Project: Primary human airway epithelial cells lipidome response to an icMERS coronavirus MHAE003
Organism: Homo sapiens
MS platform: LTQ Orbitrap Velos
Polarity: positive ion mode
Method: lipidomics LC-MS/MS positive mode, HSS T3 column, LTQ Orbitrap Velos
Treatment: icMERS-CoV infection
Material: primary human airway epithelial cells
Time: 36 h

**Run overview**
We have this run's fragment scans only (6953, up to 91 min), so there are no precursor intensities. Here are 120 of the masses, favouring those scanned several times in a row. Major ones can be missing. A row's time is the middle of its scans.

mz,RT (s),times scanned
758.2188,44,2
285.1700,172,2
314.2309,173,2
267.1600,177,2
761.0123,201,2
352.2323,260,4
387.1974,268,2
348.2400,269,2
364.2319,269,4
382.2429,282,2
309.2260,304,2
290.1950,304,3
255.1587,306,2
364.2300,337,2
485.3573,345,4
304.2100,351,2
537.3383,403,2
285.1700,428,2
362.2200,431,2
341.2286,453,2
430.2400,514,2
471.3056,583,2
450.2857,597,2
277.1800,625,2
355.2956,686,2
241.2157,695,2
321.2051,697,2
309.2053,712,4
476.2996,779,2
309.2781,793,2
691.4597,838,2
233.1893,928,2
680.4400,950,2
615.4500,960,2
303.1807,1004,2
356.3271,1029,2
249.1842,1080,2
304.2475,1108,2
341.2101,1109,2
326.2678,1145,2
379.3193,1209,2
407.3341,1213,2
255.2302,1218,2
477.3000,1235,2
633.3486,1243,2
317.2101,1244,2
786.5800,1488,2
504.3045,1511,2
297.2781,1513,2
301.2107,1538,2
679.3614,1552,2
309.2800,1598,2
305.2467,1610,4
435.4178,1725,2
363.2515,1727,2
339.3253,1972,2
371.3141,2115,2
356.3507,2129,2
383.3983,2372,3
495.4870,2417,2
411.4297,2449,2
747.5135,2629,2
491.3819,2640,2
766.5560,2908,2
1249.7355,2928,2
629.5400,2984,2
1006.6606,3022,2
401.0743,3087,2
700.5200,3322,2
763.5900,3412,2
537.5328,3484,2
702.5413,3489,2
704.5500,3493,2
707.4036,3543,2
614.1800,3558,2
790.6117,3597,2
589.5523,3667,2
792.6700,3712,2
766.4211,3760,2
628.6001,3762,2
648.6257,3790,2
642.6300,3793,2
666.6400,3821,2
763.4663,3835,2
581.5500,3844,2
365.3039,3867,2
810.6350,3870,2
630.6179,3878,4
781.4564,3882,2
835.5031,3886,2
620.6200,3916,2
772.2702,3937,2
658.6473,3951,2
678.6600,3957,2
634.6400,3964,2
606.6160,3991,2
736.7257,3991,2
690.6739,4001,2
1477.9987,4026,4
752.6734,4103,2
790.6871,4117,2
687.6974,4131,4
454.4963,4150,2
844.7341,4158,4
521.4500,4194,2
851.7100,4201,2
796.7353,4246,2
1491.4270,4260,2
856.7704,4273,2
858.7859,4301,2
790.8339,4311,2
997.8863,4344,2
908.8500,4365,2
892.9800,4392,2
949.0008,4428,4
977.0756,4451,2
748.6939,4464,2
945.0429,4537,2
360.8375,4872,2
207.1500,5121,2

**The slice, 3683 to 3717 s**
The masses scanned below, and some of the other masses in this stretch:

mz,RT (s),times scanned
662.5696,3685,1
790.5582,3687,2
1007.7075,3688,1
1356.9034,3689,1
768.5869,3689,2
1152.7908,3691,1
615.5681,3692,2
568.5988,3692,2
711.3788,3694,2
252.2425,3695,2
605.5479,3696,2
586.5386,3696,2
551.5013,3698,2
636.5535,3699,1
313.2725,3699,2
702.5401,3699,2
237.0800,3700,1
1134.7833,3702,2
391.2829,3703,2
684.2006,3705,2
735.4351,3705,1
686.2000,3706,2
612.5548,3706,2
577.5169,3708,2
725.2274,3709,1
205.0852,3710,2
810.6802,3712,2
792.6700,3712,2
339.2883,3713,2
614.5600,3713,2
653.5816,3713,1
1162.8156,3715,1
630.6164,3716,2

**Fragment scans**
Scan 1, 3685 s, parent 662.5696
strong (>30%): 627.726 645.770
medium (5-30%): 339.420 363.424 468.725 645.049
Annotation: Ion formula C41H76NO5+; adduct and structure open. A better scan would help confirm this. Much of the strong signal is not assigned to this ion.

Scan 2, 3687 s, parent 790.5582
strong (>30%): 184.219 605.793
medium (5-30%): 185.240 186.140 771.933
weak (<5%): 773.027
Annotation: Ion formula C42H81NO10P+; adduct and structure open. A better scan would help confirm this. Much of the strong signal is not assigned to this ion.

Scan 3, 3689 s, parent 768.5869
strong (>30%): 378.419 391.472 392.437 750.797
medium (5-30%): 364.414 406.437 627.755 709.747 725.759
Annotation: Tentative composition C44H83NO7P+.

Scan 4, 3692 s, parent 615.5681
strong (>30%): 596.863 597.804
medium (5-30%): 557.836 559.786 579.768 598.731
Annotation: Likely inorganic or metal-containing ion. Confidence 0.65.

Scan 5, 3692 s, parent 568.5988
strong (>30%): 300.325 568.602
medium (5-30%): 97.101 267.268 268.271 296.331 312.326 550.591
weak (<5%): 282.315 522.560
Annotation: By mass alone: 97.101 C7H13+. Candidate ion formulas, none certain: C37H78NO2+, score 0.89. If right, neutral C37H77NO2, [M+H]+.

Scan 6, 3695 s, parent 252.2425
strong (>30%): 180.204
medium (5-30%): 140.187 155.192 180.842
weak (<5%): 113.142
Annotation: Ion formula C15H30N3+; adduct and structure open. A better scan would help confirm this. Much of the strong signal is not assigned to this ion.

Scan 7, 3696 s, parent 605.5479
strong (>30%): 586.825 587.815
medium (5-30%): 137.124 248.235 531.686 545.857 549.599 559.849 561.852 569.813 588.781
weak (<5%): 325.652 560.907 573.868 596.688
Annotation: Ion formula C39H73O4+; adduct and structure open. A better scan would help confirm this.

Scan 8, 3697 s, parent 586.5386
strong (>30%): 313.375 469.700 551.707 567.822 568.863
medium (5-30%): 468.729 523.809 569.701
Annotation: Tentative composition C35H72NO5+. A better scan would help confirm this. Much of the strong signal is not assigned to this ion.

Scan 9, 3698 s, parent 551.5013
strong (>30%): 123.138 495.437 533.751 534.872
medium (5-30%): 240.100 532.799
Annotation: Tentative composition C35H67O4+.

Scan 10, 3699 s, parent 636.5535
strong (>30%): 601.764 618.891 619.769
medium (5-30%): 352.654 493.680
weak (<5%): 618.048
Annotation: Tentative composition C39H74NO5+. A better scan would help confirm this.

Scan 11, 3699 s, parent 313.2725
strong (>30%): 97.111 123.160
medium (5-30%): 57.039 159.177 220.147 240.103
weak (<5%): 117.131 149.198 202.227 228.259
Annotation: Ion formula C19H37O3+; adduct and structure open. A better scan would help confirm this. Much of the strong signal is not assigned to this ion.

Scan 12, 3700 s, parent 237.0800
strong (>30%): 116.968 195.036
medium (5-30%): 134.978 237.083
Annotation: Likely inorganic or metal-containing ion. Confidence 0.93.

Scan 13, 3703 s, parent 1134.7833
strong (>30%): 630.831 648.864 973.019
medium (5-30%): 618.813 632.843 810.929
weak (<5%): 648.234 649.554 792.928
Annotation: Ion formula C60H112NO18+; adduct and structure open. A better scan would help confirm this. Much of the strong signal is not assigned to this ion.

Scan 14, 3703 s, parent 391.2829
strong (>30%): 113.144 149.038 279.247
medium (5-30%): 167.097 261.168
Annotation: Tentative composition C24H39O4+. A better scan would help confirm this.

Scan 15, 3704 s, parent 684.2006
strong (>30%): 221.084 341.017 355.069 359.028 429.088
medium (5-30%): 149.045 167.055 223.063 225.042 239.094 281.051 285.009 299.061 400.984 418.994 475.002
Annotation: Likely siloxane background ion. Confidence 0.95.

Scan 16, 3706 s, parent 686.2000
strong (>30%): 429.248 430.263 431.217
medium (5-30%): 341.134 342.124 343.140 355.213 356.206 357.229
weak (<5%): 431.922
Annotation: Likely siloxane background ion. A better scan would help confirm this. Confidence 0.93.

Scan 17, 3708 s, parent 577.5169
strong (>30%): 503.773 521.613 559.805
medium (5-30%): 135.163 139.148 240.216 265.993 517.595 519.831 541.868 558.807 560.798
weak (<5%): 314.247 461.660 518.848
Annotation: Likely inorganic or metal-containing ion. Confidence 0.65.

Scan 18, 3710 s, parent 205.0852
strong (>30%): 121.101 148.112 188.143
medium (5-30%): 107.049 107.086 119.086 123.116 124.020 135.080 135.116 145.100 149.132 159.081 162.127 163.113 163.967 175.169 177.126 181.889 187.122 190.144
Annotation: Tentative composition C12H13O3+. This spectrum alone may not be enough to confirm it.

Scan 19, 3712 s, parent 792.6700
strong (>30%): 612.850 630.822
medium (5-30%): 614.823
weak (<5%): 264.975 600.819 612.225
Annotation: Ion formula C48H90NO7+; adduct and structure open. A better scan would help confirm this. Much of the strong signal is not assigned to this ion.

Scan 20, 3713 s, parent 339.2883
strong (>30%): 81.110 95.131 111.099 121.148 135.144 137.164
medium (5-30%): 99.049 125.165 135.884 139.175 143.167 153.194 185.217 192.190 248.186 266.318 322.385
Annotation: Ion formula C21H39O3+; adduct and structure open. A better scan would help confirm this. Much of the strong signal is not assigned to this ion.

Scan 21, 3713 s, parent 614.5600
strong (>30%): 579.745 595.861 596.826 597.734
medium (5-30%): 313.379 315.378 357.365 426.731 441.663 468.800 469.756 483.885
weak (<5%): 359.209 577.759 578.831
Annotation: Likely inorganic or metal-containing ion. Confidence 0.65.

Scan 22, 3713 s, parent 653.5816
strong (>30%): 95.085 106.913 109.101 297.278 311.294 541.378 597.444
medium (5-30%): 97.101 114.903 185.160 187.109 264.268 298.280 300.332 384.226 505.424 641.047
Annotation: By mass alone: 109.101 C8H13+, 97.101 C7H13+, 95.085 C7H11+.

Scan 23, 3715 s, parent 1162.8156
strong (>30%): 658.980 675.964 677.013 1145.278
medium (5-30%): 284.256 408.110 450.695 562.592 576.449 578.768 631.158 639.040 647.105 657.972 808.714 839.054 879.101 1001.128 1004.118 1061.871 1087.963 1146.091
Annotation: Tentative composition C62H116NO18+. This ion alone may not settle the call. Much of the strong signal is not assigned to this ion.

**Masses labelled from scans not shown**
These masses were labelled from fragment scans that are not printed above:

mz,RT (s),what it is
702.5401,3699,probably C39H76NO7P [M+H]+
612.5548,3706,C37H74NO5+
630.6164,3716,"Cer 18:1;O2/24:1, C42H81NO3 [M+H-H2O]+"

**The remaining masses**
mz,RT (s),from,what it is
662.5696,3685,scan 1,probably C41H76NO5+ (the spectrum may be mixed)
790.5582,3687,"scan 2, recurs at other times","probably C42H81NO10P+ (the spectrum may be mixed) (perhaps background, or a peak's tail)"
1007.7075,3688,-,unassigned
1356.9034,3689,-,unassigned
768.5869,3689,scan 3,tentatively C44H83NO7P+
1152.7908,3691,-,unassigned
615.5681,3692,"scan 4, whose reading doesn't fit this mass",unassigned
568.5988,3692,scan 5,unassigned
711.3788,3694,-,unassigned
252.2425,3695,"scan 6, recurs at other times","probably C15H30N3+ (the spectrum may be mixed) (perhaps background, or a peak's tail)"
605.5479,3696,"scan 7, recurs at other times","probably C39H73O4+ (perhaps background, or a peak's tail)"
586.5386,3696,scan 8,tentatively C35H72NO5+ (the spectrum may be mixed)
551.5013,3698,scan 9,tentatively C35H67O4+
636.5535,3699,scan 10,tentatively C39H74NO5+
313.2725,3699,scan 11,probably C19H37O3+ (the spectrum may be mixed)
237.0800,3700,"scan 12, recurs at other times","probably an inorganic or metal-containing ion (perhaps background, or a peak's tail)"
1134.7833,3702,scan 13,probably C60H112NO18+ (the spectrum may be mixed)
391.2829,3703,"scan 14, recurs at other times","tentatively C24H39O4+ (perhaps background, or a peak's tail)"
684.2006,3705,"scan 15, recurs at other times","probably a siloxane background ion (perhaps background, or a peak's tail)"
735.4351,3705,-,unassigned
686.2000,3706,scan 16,probably a siloxane background ion
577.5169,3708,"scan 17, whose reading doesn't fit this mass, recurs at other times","unassigned (perhaps background, or a peak's tail)"
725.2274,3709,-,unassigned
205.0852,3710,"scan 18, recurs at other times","tentatively C12H13O3+ (perhaps background, or a peak's tail)"
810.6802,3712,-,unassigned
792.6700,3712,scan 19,probably C48H90NO7+ (the spectrum may be mixed)
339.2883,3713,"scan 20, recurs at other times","probably C21H39O3+ (the spectrum may be mixed) (perhaps background, or a peak's tail)"
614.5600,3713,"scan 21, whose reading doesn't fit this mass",unassigned
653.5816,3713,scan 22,unassigned
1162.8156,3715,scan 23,tentatively C62H116NO18+ (the spectrum may be mixed)